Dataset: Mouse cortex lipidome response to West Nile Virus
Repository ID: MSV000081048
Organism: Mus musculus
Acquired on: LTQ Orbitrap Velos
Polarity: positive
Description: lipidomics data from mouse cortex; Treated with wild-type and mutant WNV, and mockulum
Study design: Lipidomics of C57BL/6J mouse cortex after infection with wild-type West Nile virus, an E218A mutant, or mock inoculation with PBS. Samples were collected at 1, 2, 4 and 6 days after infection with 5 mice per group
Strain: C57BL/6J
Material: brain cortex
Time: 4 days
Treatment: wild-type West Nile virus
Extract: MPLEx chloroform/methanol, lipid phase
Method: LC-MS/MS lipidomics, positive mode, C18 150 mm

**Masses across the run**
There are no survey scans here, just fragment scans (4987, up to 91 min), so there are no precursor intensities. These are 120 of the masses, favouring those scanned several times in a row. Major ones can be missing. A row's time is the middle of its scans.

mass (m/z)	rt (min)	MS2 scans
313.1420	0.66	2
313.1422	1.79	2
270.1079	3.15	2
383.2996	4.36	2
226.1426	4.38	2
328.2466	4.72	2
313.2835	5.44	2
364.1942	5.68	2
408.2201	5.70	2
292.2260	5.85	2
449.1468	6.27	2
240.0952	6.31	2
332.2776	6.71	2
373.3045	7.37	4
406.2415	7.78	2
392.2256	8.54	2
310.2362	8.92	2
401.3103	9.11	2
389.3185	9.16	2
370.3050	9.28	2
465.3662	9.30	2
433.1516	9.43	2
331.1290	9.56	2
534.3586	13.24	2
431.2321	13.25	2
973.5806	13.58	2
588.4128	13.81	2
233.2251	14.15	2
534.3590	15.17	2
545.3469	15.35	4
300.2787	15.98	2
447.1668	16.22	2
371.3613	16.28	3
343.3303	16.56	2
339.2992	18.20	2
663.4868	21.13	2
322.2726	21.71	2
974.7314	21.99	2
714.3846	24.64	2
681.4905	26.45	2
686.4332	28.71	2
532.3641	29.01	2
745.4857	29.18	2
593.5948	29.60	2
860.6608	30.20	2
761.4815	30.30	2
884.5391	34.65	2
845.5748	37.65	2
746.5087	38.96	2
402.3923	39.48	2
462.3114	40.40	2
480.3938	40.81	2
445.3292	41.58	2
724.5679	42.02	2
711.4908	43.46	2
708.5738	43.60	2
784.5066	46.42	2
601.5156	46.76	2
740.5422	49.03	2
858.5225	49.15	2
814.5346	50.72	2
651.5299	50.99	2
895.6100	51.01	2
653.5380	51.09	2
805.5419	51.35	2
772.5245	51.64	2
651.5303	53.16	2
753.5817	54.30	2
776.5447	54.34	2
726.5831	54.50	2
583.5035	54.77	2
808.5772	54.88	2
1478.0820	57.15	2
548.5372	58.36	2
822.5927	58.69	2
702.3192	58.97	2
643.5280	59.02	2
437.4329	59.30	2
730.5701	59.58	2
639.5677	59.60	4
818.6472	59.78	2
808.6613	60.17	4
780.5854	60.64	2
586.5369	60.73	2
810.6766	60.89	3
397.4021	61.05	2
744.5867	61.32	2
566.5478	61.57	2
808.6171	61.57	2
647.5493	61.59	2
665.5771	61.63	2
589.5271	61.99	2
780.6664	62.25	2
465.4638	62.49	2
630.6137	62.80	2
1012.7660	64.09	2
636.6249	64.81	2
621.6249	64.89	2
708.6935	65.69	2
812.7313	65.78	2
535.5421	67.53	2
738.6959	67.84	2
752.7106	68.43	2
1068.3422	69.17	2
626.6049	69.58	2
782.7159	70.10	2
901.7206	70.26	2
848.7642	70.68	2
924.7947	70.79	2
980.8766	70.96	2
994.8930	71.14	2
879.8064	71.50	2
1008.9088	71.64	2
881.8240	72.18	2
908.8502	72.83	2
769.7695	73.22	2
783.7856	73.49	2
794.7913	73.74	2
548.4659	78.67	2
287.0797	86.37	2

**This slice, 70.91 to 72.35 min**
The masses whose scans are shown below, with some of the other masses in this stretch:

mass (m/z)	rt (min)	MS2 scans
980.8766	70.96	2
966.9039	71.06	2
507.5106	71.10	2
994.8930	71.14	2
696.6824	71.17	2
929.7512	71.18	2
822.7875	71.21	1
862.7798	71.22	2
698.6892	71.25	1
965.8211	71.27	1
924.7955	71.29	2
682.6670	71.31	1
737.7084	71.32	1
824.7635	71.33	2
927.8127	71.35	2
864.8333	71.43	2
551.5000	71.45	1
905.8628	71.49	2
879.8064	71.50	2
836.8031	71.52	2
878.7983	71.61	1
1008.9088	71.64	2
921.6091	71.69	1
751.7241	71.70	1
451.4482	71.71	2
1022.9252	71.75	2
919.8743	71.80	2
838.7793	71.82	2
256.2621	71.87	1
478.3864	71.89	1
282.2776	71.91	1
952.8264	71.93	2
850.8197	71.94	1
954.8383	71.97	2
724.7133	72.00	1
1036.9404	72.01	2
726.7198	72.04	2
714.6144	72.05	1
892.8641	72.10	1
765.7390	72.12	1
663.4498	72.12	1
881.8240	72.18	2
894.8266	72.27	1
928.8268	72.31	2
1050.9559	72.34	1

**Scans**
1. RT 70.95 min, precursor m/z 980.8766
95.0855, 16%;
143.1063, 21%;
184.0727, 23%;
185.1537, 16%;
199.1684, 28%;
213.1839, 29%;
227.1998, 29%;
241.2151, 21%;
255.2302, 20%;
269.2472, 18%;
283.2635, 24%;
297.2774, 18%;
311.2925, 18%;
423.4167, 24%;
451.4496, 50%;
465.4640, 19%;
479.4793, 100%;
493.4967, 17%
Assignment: Fragments with one fitting formula: 143.1063 C8H15O2+, 95.0855 C7H11+. Formula: undetermined. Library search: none.

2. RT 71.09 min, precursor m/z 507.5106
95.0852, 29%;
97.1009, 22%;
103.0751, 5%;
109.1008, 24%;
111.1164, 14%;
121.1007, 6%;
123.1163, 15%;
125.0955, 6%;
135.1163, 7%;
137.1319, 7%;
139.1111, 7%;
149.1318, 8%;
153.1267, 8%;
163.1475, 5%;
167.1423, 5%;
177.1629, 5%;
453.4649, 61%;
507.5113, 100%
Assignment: Ion formula probably C34H67O2+.
Fragment ions:
  507.5113 = C34H67O2+ (precursor)
  453.4649 = C30H61O2+
  177.1629 = C13H21+
  167.1423 = C11H19O+
  163.1475 = C12H19+
  153.1267 = C10H17O+
  149.1318 = C11H17+
  139.1111 = C9H15O+
  137.1319 = C10H17+
  135.1163 = C10H15+
  125.0955 = C8H13O+
  123.1163 = C9H15+
  121.1007 = C9H13+
  111.1164 = C8H15+
  109.1008 = C8H13+
  103.0751 = C5H11O2+
  97.1009 = C7H13+
  95.0852 = C7H11+

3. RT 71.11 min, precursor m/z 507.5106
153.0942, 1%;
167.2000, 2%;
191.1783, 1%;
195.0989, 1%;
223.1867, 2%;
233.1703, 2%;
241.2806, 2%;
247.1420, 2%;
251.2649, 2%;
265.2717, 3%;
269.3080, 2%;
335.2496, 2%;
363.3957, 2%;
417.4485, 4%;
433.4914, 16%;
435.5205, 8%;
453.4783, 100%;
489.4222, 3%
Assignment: Ion formula probably C34H67O2+. A better scan would help confirm this.

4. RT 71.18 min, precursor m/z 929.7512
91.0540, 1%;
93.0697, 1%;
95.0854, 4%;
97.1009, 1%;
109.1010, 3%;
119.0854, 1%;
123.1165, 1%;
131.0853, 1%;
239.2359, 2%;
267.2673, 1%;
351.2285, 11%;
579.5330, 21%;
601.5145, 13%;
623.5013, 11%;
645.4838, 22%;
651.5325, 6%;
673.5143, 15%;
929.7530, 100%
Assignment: Ion formula probably C59H102NaO6+.
Fragment ions:
  929.7530 = C59H102NaO6+ (precursor)
  673.5143 = C43H70NaO4+
  645.4838 = C41H66NaO4+
  351.2285 = C22H32NaO2+
  267.2673 = C18H35O+
  239.2359 = C16H31O+
  131.0853 = C10H11+
  123.1165 = C9H15+
  119.0854 = C9H11+
  109.1010 = C8H13+
  97.1009 = C7H13+
  95.0854 = C7H11+
  93.0697 = C7H9+
  91.0540 = C7H7+

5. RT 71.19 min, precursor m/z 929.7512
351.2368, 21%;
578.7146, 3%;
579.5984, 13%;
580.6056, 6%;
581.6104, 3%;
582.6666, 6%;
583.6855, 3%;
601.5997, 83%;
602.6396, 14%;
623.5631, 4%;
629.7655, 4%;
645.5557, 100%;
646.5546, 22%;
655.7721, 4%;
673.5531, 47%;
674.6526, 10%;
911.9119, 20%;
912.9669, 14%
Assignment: Composition C59H102NaO6+; not identified further. A better scan would help confirm this.

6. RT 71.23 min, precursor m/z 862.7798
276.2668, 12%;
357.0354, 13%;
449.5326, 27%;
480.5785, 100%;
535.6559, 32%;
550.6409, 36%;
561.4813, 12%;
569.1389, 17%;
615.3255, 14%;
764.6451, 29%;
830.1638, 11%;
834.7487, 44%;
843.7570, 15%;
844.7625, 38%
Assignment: Ion formula probably C54H104NO6+.

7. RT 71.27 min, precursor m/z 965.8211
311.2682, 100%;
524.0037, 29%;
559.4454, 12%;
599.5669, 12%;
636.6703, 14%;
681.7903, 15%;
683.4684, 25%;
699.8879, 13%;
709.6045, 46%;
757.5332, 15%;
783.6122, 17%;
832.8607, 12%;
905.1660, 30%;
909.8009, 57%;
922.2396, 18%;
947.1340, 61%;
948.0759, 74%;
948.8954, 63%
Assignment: Composition C61H109N2O6+; not identified further. Another ion of the same compound would help confirm this.

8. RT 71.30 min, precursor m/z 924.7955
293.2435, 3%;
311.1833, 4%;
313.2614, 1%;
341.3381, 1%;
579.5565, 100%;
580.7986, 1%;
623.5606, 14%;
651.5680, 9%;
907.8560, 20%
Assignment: Composition C59H106NO6+; not identified further. Class: Glycerolipids.
Fragment ions:
  651.5680 = C44H75O3+
  623.5606 = C39H75O5+
  311.1833 = C17H27O5+

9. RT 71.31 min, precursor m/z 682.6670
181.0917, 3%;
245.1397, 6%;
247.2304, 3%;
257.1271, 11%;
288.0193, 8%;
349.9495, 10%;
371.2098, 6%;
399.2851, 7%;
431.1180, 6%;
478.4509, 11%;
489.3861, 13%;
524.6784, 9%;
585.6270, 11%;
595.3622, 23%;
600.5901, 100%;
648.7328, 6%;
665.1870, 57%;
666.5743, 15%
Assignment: Ion formula probably C43H88NO4+.

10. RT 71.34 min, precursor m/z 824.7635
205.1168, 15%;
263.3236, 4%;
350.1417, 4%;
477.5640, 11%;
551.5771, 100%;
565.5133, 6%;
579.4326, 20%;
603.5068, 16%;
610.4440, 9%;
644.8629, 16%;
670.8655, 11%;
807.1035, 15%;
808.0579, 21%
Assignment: Ion formula probably C51H102NO6+.

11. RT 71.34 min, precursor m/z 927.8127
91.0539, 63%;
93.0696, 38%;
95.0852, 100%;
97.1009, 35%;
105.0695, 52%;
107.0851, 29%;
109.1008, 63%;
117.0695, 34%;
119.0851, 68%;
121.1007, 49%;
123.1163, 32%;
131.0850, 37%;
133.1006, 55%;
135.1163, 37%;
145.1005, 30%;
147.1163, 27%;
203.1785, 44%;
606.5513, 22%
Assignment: Ion formula probably C59H108NO6+.

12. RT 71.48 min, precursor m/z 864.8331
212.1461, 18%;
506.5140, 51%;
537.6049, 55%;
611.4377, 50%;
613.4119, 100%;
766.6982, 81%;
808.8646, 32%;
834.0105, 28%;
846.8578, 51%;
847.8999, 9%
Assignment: Ion formula probably C55H110NO5+. A better scan would help confirm this.

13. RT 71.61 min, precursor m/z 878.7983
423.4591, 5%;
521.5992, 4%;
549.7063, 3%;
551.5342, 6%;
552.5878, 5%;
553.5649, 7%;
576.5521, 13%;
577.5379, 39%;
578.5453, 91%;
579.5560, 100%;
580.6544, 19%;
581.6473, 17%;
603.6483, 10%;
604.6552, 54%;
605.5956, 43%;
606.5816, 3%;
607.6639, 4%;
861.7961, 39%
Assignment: Ion formula probably C55H106NO6+. What was isolated is the M+2 isotope of that ion.

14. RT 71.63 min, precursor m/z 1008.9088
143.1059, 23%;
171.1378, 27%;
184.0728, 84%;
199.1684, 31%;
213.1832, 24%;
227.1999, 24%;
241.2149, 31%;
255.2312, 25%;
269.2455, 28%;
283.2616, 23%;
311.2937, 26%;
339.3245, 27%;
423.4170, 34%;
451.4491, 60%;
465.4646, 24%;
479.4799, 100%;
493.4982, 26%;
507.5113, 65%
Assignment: Fragments with one fitting formula: 171.1378 C10H19O2+. Formula: undetermined. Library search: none.

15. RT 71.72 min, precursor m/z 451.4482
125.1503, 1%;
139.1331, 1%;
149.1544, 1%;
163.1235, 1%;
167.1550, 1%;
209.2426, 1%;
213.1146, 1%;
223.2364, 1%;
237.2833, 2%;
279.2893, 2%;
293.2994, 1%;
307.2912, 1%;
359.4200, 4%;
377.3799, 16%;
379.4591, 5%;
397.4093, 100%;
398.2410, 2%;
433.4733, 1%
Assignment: Ion formula probably C30H59O2+. A better scan would help confirm this. Some main peaks are unassigned, so the spectrum may be mixed.

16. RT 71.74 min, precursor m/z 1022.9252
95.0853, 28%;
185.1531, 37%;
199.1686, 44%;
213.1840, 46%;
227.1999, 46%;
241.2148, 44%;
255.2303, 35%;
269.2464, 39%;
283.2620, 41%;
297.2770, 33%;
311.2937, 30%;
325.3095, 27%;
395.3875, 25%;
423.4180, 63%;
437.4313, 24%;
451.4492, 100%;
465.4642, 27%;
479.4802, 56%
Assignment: Ion formula probably C63H124NO8+. A better scan would help confirm this.
Fragment ions:
  479.4802 = C32H63O2+
  465.4642 = C31H61O2+
  451.4492 = C30H59O2+
  423.4180 = C28H55O2+
  395.3875 = C26H51O2+
  325.3095 = C21H41O2+
  311.2937 = C20H39O2+
  297.2770 = C19H37O2+
  283.2620 = C18H35O2+
  269.2464 = C17H33O2+
  255.2303 = C16H31O2+
  241.2148 = C15H29O2+
  227.1999 = C14H27O2+
  213.1840 = C13H25O2+
  199.1686 = C12H23O2+
  185.1531 = C11H21O2+
  95.0853 = C7H11+

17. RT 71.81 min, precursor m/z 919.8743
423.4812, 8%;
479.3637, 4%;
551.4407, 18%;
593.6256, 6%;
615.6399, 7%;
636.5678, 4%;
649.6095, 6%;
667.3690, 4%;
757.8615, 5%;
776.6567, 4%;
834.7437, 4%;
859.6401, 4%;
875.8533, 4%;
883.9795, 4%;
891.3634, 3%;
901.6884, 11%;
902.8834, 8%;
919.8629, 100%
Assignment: Ion formula probably C58H115N2O5+. A better scan would help confirm this.

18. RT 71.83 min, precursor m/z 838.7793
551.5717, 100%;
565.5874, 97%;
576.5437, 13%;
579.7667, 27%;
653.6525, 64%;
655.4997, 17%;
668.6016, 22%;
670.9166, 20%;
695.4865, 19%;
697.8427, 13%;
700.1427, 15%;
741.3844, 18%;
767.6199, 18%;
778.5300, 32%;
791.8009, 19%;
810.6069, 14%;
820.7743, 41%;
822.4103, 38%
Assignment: Ion formula probably C52H104NO6+.

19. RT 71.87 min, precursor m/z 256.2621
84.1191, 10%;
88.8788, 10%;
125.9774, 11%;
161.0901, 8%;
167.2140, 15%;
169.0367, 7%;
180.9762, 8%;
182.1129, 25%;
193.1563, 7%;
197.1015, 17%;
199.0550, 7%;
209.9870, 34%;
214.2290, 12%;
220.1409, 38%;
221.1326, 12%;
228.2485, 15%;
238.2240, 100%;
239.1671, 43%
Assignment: Ion formula probably C16H34NO+. A better scan would help confirm this. Some main peaks are unassigned, so the spectrum may be mixed.

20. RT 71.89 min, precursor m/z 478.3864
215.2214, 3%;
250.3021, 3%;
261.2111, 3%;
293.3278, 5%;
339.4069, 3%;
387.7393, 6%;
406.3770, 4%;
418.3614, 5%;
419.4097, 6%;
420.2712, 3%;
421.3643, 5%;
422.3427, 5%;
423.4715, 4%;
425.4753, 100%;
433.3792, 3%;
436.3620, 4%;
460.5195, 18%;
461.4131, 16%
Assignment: Ion formula probably C29H52NO4+. Some main peaks are unassigned, so the spectrum may be mixed.

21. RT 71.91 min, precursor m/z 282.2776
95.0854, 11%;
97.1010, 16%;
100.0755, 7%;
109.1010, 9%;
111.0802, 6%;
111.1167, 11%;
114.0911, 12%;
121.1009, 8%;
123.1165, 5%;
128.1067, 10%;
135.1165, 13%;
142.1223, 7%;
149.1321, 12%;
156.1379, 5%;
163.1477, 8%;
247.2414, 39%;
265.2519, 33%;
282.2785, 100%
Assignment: A weak lead: FA 18:1 amide, C18H35NO, [M+H]+.
Fragment ions:
  282.2785 = C18H36NO+ (precursor)
  265.2519 = C18H33O+
  247.2414 = C18H31+
  156.1379 = C9H18NO+
  149.1321 = C11H17+
  142.1223 = C8H16NO+
  135.1165 = C10H15+
  128.1067 = C7H14NO+
  123.1165 = C9H15+
  121.1009 = C9H13+
  114.0911 = C6H12NO+
  111.1167 = C8H15+
  111.0802 = C7H11O+
  109.1010 = C8H13+
  100.0755 = C5H10NO+
  97.1010 = C7H13+
  95.0854 = C7H11+

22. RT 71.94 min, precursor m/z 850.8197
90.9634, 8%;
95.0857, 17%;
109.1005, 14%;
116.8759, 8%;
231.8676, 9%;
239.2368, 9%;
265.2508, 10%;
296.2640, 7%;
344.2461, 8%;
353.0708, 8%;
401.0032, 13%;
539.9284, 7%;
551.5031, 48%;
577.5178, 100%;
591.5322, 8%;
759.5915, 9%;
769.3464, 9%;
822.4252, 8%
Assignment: Fragments with one fitting formula: 109.1005 C8H13+, 95.0857 C7H11+. Formula: undetermined. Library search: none.

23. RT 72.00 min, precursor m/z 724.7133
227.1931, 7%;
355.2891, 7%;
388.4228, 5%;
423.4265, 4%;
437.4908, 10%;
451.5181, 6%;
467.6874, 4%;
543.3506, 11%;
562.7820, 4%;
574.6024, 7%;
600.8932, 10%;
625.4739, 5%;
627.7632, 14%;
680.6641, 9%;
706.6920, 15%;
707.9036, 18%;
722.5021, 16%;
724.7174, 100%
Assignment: Ion formula probably C46H94NO4+. A better scan would help confirm this.

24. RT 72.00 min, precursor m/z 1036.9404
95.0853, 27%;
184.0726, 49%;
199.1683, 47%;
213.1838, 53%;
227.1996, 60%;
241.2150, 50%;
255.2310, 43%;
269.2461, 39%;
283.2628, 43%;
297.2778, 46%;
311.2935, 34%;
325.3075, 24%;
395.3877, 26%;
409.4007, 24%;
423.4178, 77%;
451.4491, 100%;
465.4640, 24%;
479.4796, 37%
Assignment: Fragments with one fitting formula: 95.0853 C7H11+. Formula: undetermined. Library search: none.

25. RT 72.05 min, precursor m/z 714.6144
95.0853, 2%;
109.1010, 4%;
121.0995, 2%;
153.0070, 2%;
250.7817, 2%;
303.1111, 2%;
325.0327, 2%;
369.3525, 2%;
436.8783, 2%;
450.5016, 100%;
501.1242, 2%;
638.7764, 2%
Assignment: Ion formula probably C49H80NO2+.
Fragment ions:
  450.5016 = C31H64N+
  109.1010 = C8H13+

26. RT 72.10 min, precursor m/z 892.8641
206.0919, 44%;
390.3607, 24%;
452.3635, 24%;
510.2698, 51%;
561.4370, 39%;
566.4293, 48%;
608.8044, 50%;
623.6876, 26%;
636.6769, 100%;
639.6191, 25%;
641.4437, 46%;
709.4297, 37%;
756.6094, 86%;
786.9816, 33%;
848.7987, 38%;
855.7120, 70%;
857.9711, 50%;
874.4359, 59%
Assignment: Ion formula probably C57H114NO5+.

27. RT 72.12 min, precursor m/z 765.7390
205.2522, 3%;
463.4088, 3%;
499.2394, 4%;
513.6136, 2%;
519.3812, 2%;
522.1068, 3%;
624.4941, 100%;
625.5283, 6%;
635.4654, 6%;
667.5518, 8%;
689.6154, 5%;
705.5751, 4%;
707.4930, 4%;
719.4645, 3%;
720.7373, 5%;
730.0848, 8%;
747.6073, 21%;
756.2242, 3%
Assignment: Ion formula probably C48H97N2O4+. Another ion of the same compound would help confirm this.

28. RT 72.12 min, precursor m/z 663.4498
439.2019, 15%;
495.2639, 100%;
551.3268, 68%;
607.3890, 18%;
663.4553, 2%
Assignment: Likely Tris(2,4-di-tert-butylphenyl)phosphate, CC(C)(C)c1ccc(OP(=O)(Oc2ccc(C(C)(C)C)cc2C(C)(C)C)Oc2ccc(C(C)(C)C)cc2C(C)(C)C)c(C(C)(C)C)c1 (C42H63O4P, [M+H]+). Class: Organic phosphoric acids and derivatives.
Structure candidates for C42H63O4P [M+H]+, most likely first:
  Tris(2,4-di-tert-butylphenyl)phosphate, CC(C)(C)c1ccc(OP(=O)(Oc2ccc(C(C)(C)C)cc2C(C)(C)C)Oc2ccc(C(C)(C)C)cc2C(C)(C)C)c(C(C)(C)C)c1, p=0.80
  tris(3,5-ditert-butylphenyl) phosphate, CC(C)(C)c1cc(OP(=O)(Oc2cc(C(C)(C)C)cc(C(C)(C)C)c2)Oc2cc(C(C)(C)C)cc(C(C)(C)C)c2)cc(C(C)(C)C)c1, p=0.04
  other, p=0.16
Fragment ions:
  663.4553 = C42H64O4P+ (precursor)
  607.3890 = C38H56O4P+
  551.3268 = C34H48O4P+
  495.2639 = C30H40O4P+
  439.2019 = C26H32O4P+

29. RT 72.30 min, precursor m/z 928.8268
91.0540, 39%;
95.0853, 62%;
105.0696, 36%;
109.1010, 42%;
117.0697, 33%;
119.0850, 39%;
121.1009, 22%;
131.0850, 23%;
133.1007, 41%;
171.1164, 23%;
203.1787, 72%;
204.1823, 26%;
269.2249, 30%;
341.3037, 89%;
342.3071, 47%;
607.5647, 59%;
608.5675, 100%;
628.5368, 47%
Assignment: Lipid: TG 56:4 (C59H106O6, [M+NH4]+). Only the total of carbons and double bonds is known.
Fragment ions:
  607.5647 = C39H75O4+
  341.3037 = C21H41O3+
  269.2249 = C20H29+
  203.1787 = C15H23+
  171.1164 = C13H15+
  133.1007 = C10H13+
  131.0850 = C10H11+
  121.1009 = C9H13+
  119.0850 = C9H11+
  117.0697 = C9H9+
  109.1010 = C8H13+
  105.0696 = C8H9+
  95.0853 = C7H11+
  91.0540 = C7H7+

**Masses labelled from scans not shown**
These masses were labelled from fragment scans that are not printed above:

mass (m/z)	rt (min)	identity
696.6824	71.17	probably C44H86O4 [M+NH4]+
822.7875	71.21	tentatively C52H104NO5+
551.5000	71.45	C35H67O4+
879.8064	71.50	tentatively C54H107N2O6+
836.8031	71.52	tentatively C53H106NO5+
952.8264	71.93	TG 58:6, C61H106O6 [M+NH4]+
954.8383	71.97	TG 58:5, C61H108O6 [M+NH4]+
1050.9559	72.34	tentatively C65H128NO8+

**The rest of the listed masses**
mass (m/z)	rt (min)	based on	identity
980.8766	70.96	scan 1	not assigned
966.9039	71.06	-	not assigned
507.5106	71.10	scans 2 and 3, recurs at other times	tentatively C34H67O2+ (perhaps background, or a peak's tail)
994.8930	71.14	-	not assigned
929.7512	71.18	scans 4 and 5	tentatively C59H102NaO6+
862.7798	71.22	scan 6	tentatively C54H104NO6+
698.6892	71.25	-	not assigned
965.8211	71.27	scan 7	probably C61H109N2O6+
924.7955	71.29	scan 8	C59H106NO6+
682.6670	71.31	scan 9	tentatively C43H88NO4+
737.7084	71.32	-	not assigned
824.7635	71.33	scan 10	tentatively C51H102NO6+
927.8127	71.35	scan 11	perhaps an isotope peak of C59H108NO6+
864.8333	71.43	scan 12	tentatively C55H110NO5+
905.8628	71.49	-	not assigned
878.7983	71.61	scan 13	perhaps an isotope peak of C55H106NO6+
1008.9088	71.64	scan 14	not assigned
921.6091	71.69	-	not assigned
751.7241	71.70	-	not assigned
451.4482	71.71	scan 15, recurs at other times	tentatively C30H59O2+ (the spectrum may be mixed) (perhaps background, or a peak's tail)
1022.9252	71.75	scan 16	tentatively C63H124NO8+
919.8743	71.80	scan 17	tentatively C58H115N2O5+
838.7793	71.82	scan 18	tentatively C52H104NO6+
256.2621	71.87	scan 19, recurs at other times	tentatively C16H34NO+ (the spectrum may be mixed) (perhaps background, or a peak's tail)
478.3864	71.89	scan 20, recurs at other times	tentatively C29H52NO4+ (the spectrum may be mixed) (perhaps background, or a peak's tail)
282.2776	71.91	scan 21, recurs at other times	tentatively FA 18:1 amide, C18H35NO [M+H]+, usually a lab contaminant (perhaps background, or a peak's tail)
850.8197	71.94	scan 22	not assigned
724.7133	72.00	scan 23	tentatively C46H94NO4+
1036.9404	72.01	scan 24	not assigned
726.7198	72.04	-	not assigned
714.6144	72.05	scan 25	tentatively C49H80NO2+
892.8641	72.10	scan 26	tentatively C57H114NO5+
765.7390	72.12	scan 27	tentatively C48H97N2O4+
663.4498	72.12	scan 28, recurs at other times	likely Tris(2,4-di-tert-butylphenyl)phosphate, C42H63O4P [M+H]+, usually a lab contaminant (perhaps background, or a peak's tail)
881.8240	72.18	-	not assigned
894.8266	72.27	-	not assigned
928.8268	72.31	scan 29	TG 56:4, C59H106O6 [M+NH4]+